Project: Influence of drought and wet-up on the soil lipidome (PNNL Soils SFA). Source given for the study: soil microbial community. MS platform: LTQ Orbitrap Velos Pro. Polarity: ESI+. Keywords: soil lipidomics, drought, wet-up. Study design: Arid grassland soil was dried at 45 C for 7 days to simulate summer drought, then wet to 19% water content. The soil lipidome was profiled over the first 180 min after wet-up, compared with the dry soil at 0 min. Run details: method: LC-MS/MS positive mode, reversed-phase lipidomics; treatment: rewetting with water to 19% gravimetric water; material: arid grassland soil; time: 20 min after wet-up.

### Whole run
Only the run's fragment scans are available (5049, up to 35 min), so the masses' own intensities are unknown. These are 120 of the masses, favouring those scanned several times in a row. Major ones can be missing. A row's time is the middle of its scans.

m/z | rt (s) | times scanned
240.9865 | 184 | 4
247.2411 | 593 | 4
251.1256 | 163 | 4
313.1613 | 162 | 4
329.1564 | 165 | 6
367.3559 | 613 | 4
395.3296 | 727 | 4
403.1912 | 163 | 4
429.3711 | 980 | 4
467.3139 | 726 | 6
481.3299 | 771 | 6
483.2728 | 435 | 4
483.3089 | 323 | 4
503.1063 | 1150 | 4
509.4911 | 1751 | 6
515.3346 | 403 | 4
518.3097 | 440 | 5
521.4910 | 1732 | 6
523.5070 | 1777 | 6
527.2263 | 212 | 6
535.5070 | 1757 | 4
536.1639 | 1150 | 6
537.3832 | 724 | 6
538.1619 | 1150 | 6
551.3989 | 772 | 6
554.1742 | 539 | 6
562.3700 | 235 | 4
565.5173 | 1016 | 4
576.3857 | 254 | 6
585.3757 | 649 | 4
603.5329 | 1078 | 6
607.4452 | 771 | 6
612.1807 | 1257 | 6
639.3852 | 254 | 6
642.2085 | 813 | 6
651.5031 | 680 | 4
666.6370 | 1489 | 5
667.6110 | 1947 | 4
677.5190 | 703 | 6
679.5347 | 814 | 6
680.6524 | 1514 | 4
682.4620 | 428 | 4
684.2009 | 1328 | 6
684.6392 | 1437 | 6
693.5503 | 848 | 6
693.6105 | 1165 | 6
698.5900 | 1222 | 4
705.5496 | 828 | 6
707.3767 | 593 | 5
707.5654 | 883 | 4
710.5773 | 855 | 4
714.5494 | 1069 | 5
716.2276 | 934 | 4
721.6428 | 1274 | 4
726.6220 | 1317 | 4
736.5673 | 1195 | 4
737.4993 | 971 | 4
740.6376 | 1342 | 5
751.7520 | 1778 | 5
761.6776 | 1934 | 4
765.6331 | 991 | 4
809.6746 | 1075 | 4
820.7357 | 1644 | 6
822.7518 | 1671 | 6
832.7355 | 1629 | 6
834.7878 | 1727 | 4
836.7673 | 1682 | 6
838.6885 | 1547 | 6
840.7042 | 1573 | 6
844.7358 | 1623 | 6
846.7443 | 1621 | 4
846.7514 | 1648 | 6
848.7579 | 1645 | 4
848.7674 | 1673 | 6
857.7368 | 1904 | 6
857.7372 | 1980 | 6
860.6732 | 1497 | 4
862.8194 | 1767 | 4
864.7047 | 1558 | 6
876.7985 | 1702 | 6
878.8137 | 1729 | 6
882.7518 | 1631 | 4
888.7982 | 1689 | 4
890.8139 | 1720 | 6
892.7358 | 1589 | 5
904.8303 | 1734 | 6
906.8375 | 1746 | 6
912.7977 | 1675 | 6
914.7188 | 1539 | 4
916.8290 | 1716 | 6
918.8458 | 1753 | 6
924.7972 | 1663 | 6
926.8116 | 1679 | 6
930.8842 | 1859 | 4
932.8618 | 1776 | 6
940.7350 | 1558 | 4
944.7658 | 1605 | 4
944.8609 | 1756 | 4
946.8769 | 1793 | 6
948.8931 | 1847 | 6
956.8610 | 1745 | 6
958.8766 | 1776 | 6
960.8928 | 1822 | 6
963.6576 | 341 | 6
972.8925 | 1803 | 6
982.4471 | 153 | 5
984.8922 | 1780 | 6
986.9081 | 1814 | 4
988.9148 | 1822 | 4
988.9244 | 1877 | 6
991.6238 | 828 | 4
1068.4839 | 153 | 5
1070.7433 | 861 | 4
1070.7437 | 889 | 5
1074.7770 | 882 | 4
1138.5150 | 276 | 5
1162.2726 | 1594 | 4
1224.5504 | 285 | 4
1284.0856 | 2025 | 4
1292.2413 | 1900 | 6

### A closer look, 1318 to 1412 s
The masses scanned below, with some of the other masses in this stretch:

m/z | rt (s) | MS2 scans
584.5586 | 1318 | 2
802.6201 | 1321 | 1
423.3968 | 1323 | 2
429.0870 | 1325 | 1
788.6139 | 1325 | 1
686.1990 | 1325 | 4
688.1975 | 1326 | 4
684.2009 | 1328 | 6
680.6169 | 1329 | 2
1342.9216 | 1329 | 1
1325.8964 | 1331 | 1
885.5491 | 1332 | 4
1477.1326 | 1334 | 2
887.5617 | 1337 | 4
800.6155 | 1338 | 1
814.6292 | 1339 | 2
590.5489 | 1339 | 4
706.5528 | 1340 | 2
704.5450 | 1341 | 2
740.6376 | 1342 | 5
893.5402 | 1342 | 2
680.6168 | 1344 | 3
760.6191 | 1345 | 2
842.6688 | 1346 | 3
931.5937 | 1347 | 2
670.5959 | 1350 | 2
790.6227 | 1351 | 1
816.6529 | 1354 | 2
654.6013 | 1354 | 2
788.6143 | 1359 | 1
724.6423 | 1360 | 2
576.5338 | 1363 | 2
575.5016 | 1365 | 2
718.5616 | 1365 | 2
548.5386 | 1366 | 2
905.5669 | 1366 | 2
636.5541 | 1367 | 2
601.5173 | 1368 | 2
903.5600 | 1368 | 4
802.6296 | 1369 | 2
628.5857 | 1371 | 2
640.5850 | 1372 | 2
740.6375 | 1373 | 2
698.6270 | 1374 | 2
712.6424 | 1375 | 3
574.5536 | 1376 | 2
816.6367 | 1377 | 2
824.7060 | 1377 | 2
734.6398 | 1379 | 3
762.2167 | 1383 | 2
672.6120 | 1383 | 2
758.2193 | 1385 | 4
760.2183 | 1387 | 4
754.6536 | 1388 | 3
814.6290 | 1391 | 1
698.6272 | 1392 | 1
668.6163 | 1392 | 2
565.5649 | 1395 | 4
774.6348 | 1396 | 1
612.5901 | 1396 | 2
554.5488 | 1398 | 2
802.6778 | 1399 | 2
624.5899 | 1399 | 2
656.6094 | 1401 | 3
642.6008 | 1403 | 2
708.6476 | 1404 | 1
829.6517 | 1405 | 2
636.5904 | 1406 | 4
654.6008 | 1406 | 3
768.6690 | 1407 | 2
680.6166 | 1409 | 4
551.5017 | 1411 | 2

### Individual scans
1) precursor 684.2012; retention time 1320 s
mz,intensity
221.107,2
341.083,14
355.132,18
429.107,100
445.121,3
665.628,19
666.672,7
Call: Reads as siloxane background ion. A better scan would help confirm this.

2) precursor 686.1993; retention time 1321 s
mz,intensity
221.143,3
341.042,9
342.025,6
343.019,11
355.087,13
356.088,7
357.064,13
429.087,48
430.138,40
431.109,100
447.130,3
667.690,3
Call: Reads as siloxane background ion. A better scan would help confirm this.

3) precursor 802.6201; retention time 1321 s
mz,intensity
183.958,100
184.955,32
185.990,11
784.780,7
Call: Best ion formula, uncertain: C45H87NO8P+. What was isolated is the M+2 isotope of that ion.

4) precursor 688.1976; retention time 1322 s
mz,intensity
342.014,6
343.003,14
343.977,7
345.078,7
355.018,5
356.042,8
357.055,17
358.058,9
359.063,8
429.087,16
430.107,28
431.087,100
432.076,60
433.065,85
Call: Formula candidates: C29H39NO16P+ 0.13. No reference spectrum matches.

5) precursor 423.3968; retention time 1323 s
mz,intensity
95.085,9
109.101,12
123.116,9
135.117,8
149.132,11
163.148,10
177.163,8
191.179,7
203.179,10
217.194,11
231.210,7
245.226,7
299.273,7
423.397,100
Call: Best ion formula, uncertain: C31H51+.
Peaks:
- 95.085: C7H11+
- 109.101: C8H13+
- 123.116: C9H15+
- 135.117: C10H15+
- 149.132: C11H17+
- 163.148: C12H19+
- 177.163: C13H21+
- 191.179: C14H23+
- 203.179: C15H23+
- 217.194: C16H25+
- 231.210: C17H27+ (loss of C14H24)
- 245.226: C18H29+ (loss of C13H22)
- 299.273: C22H35+ (loss of C9H16)
- 423.397: C31H51+ (precursor)

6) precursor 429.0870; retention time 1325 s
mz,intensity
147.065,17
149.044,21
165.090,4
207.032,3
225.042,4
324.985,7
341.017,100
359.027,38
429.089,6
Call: Reads as siloxane background ion.

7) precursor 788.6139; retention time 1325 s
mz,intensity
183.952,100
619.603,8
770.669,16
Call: Best ion formula, uncertain: C44H87NO8P+. Some main peaks are unassigned, so the spectrum may be mixed.

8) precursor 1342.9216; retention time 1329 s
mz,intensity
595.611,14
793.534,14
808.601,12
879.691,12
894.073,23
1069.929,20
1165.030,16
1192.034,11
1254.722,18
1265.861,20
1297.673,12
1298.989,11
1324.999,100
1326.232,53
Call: Best ion formula, uncertain: C84H130NO8P2+. This ion alone may not settle the call.

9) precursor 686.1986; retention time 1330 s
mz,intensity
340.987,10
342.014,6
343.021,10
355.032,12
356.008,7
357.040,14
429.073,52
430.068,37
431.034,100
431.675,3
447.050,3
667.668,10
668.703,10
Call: Reads as siloxane background ion. A better scan would help confirm this.

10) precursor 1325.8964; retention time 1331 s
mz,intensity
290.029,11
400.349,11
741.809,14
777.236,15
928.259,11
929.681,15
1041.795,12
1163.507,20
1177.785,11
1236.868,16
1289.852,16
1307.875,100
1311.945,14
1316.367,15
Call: Best ion formula, uncertain: C84H127O8P2+. This ion alone may not settle the call.

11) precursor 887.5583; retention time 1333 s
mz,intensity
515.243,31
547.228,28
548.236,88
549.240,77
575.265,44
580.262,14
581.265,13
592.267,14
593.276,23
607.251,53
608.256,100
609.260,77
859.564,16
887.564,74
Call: Best ion formula, uncertain: C55H73N4O6+. What was isolated is the M+2 isotope of that ion.

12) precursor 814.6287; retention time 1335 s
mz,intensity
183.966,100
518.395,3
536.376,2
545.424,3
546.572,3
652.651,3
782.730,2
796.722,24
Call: Best ion formula, uncertain: C46H89NO8P+. A better scan would help confirm this.

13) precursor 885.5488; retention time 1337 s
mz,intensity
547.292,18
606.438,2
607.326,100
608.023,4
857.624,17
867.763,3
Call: [M+H]+ of C55H72N4O6; a weak lead is Pheophytin-b, C=Cc1c(C)c2cc3nc(c4c5[nH]c(cc6nc(cc1[nH]2)C(C=O)=C6CC)c(C)c5C(=O)C4C(=O)OC)C(CCC(=O)OCC=C(C)CCCC(C)CCCC(C)CCCC(C)C)C3C or something close to it. Class: Tetrapyrroles and derivatives. A better scan would help confirm this.
Peaks:
- 607.326: C37H43N4O4+

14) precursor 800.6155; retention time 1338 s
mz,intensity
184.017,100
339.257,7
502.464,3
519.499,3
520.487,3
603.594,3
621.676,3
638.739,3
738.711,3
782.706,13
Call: Best ion formula, uncertain: C45H87NO8P+. A better scan would help confirm this.

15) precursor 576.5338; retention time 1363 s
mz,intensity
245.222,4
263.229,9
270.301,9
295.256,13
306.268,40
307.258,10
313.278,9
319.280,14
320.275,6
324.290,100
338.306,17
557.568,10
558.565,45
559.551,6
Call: Best ion formula, uncertain: C37H70NO3+.

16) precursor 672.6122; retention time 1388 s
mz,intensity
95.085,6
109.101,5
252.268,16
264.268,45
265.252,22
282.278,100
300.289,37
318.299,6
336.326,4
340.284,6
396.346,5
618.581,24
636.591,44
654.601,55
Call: Tentatively the lipid Cer 40:0;O5 (C40H81NO6, [M+H]+).
Peaks:
- 95.085: C7H11+
- 109.101: C8H13+
- 252.268: C17H34N+
- 264.268: C18H34N+
- 265.252: C18H33O+
- 282.278: C18H36NO+
- 300.289: C18H38NO2+
- 318.299: C18H40NO3+
- 336.326: C22H42NO+
- 340.284: C20H38NO3+
- 618.581: C40H76NO3+ (loss of 3 H2O)
- 636.591: C40H78NO4+ (loss of 2 H2O)
- 654.601: C40H80NO5+ (loss of H2O)

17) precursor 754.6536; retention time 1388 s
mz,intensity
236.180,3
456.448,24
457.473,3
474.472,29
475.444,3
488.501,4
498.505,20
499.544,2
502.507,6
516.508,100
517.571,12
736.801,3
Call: Ion formula C45H88NO7+; adduct and structure open. A better scan would help confirm this.

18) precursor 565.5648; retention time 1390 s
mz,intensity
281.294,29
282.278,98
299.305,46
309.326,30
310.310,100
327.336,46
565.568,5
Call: [M+H]+ of C36H72N2O2; probably N-[2-(hexadecanoylamino)ethyl]octadecanamide, CCCCCCCCCCCCCCCCCC(=O)NCCNC(=O)CCCCCCCCCCCCCCC or a near isomer. Class: Fatty Acyls.
Peaks:
- 281.294: C18H37N2+
- 282.278: C18H36NO+
- 299.305: C18H39N2O+
- 309.326: C20H41N2+
- 310.310: C20H40NO+
- 327.336: C20H43N2O+
- 565.568: C36H73N2O2+ (precursor)

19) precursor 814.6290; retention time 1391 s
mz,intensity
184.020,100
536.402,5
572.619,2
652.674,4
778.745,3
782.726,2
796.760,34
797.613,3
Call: Best ion formula, uncertain: C46H89NO8P+. A better scan would help confirm this.

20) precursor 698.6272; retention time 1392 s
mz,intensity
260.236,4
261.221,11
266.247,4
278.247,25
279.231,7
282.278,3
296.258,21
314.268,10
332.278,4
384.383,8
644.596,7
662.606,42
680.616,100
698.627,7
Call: C42H84NO6+; most likely C42H83NO6 as [M+H]+. No structure assigned.
Peaks:
- 261.221: C18H29O+
- 278.247: C18H32NO+
- 279.231: C18H31O2+
- 296.258: C18H34NO2+
- 314.268: C18H36NO3+
- 384.383: C24H50NO2+
- 644.596: C42H78NO3+ (loss of 3 H2O)
- 662.606: C42H80NO4+ (loss of 2 H2O)
- 680.616: C42H82NO5+ (loss of H2O)
- 698.627: C42H84NO6+ (precursor)

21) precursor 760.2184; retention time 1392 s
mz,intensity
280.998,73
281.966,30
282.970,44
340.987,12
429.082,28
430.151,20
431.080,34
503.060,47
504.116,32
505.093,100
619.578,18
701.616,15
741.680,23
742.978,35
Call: Reads as siloxane background ion. A better scan would help confirm this.

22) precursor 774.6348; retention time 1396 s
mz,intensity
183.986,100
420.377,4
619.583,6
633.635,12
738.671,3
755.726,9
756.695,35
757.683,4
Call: Best ion formula, uncertain: C44H89NO7P+. A better scan would help confirm this. Some main peaks are unassigned, so the spectrum may be mixed.

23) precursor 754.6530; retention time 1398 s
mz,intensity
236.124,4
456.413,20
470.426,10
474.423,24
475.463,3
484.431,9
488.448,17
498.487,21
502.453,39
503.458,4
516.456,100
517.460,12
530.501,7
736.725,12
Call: Ion formula C45H88NO7+; adduct and structure open. A better scan would help confirm this.

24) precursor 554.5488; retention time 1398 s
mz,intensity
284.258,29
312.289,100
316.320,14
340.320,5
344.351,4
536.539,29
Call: Tentatively the lipid Cer 35:0;O2 (C35H71NO3, [M+H]+).
Peaks:
- 284.258: C17H34NO2+
- 312.289: C19H38NO2+
- 316.320: C19H42NO2+
- 340.320: C21H42NO2+
- 536.539: C35H70NO2+ (loss of H2O)

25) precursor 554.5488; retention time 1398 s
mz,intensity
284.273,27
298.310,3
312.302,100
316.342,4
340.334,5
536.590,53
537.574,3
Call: Best ion formula, uncertain: C35H72NO3+.

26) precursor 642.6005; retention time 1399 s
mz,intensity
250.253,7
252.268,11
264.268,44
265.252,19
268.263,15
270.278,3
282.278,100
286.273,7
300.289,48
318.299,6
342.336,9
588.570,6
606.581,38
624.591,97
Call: [M+H]+ of Cer 39:0;O4, C39H79NO5.
Peaks:
- 250.253: C17H32N+
- 252.268: C17H34N+
- 264.268: C18H34N+
- 265.252: C18H33O+
- 268.263: C17H34NO+
- 282.278: C18H36NO+
- 286.273: C17H36NO2+
- 300.289: C18H38NO2+
- 318.299: C18H40NO3+
- 342.336: C21H44NO2+
- 588.570: C39H74NO2+ (loss of 3 H2O)
- 606.581: C39H76NO3+ (loss of 2 H2O)
- 624.591: C39H78NO4+ (loss of H2O)

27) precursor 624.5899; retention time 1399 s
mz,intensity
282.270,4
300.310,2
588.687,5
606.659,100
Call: Appears at about the same time as scan 26, and together they fit one molecule, C39H79NO5, as [M+H]+ there and [M+H-H2O]+ here. The ion is then C39H78NO4+.

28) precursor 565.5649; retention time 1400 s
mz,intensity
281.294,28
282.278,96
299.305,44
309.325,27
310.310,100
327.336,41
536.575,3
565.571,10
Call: [M+H]+ of C36H72N2O2; probably N-[2-(hexadecanoylamino)ethyl]octadecanamide, CCCCCCCCCCCCCCCCCC(=O)NCCNC(=O)CCCCCCCCCCCCCCC or a near isomer. Class: Fatty Acyls.
Peaks:
- 281.294: C18H37N2+
- 282.278: C18H36NO+
- 299.305: C18H39N2O+
- 309.325: C20H41N2+
- 310.310: C20H40NO+
- 327.336: C20H43N2O+
- 565.571: C36H73N2O2+ (precursor)

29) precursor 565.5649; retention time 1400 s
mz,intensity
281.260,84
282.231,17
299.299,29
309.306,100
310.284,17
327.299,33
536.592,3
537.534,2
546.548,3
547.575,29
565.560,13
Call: Ion formula C36H73N2O2+; adduct and structure open. A better scan would help confirm this.

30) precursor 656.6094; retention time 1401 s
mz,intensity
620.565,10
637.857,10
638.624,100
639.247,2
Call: Reads as inorganic or metal-containing ion.

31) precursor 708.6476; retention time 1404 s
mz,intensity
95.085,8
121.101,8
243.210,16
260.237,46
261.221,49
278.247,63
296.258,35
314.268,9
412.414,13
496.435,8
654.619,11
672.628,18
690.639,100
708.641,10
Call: Likely the lipid Cer 44:2;O4 (C44H85NO5, [M+H]+).
Peaks:
- 95.085: C7H11+
- 121.101: C9H13+
- 243.210: C18H27+
- 260.237: C18H30N+
- 261.221: C18H29O+
- 278.247: C18H32NO+
- 296.258: C18H34NO2+
- 314.268: C18H36NO3+
- 412.414: C26H54NO2+
- 496.435: C30H58NO4+
- 654.619: C44H80NO2+ (loss of 3 H2O)
- 672.628: C44H82NO3+ (loss of 2 H2O)
- 690.639: C44H84NO4+ (loss of H2O)
- 708.641: C44H86NO5+ (precursor)

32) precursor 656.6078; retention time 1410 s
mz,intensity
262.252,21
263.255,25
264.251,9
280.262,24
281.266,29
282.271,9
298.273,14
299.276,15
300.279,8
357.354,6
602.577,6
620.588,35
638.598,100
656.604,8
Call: Best ion formula, uncertain: C40H80NO5+. What was isolated is the M+2 isotope of that ion.

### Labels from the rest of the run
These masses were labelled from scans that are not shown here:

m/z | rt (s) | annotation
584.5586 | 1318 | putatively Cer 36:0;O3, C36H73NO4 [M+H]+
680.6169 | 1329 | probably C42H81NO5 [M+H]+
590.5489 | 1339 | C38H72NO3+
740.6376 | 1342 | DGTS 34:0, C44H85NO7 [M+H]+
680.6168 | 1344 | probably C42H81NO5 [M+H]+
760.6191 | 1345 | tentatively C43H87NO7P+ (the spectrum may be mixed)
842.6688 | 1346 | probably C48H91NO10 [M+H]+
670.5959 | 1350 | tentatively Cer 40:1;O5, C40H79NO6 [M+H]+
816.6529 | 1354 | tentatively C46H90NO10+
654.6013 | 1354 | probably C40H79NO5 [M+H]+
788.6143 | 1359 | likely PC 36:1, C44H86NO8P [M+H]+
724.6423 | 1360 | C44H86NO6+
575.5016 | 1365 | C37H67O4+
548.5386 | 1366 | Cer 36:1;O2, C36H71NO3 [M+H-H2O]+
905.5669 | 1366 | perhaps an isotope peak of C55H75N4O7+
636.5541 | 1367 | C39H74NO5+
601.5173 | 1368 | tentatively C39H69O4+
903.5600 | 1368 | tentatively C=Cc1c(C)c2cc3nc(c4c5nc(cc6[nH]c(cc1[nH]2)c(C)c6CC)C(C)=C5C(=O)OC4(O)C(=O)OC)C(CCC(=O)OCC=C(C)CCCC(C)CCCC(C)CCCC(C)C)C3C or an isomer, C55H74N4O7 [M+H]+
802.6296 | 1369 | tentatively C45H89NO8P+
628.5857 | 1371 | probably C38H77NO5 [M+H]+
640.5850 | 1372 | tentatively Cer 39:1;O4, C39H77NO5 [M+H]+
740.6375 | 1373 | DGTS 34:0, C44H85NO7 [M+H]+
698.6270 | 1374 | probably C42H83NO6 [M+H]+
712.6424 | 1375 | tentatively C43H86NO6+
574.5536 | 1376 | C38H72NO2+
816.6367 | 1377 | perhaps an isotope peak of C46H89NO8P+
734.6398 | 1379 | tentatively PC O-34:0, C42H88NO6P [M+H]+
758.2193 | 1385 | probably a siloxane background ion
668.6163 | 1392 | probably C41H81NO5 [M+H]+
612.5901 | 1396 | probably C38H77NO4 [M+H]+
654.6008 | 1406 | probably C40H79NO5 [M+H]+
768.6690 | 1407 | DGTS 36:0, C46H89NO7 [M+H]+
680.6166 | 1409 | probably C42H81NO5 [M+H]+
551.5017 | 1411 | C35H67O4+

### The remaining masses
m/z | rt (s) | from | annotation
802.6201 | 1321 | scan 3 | perhaps an isotope peak of C45H87NO8P+
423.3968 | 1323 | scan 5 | tentatively C31H51+
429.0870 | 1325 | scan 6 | probably a siloxane background ion
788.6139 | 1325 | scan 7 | tentatively C44H87NO8P+ (the spectrum may be mixed)
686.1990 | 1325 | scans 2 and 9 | probably a siloxane background ion
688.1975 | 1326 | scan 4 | unknown
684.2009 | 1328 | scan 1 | probably a siloxane background ion
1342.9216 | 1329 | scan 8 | tentatively C84H130NO8P2+
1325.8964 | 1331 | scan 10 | tentatively C84H127O8P2+
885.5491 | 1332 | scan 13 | tentatively Pheophytin-b or an isomer, C55H72N4O6 [M+H]+
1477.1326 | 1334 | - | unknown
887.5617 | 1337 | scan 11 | perhaps an isotope peak of C55H73N4O6+
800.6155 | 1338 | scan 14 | tentatively C45H87NO8P+
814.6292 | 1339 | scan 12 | tentatively C46H89NO8P+
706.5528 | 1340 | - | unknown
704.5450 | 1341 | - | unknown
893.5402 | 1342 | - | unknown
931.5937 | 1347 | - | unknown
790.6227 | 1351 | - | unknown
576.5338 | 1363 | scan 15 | tentatively C37H70NO3+
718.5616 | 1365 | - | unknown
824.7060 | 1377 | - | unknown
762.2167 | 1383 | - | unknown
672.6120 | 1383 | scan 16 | tentatively Cer 40:0;O5, C40H81NO6 [M+H]+
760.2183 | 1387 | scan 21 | probably a siloxane background ion
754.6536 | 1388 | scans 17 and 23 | probably C45H88NO7+
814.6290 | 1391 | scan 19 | tentatively C46H89NO8P+
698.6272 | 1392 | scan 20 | probably C42H83NO6 [M+H]+
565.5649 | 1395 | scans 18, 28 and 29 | likely N-[2-(hexadecanoylamino)ethyl]octadecanamide or an isomer, C36H72N2O2 [M+H]+, usually a lab contaminant
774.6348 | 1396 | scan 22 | tentatively C44H89NO7P+ (the spectrum may be mixed)
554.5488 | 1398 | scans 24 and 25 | tentatively Cer 35:0;O2, C35H71NO3 [M+H]+
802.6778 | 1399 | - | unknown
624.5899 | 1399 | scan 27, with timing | probably [M+H-H2O]+ of the molecule that gives 642.6008 (Cer 39:0;O4)
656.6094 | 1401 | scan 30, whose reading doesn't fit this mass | unknown
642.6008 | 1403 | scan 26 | Cer 39:0;O4, C39H79NO5 [M+H]+
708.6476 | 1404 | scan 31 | likely Cer 44:2;O4, C44H85NO5 [M+H]+
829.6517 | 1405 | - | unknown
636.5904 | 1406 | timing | probably [M+H-H2O]+ of the molecule that gives 654.6008 (C40H79NO5)

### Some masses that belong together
- At 1403 s, 2 masses probably come from one molecule, Cer 39:0;O4 (C39H79NO5): 642.6008 [M+H]+ and 624.5899 [M+H-H2O]+.
- At 1406 s, 2 masses probably come from one molecule, C40H79NO5: 654.6008 [M+H]+ and 636.5904 [M+H-H2O]+.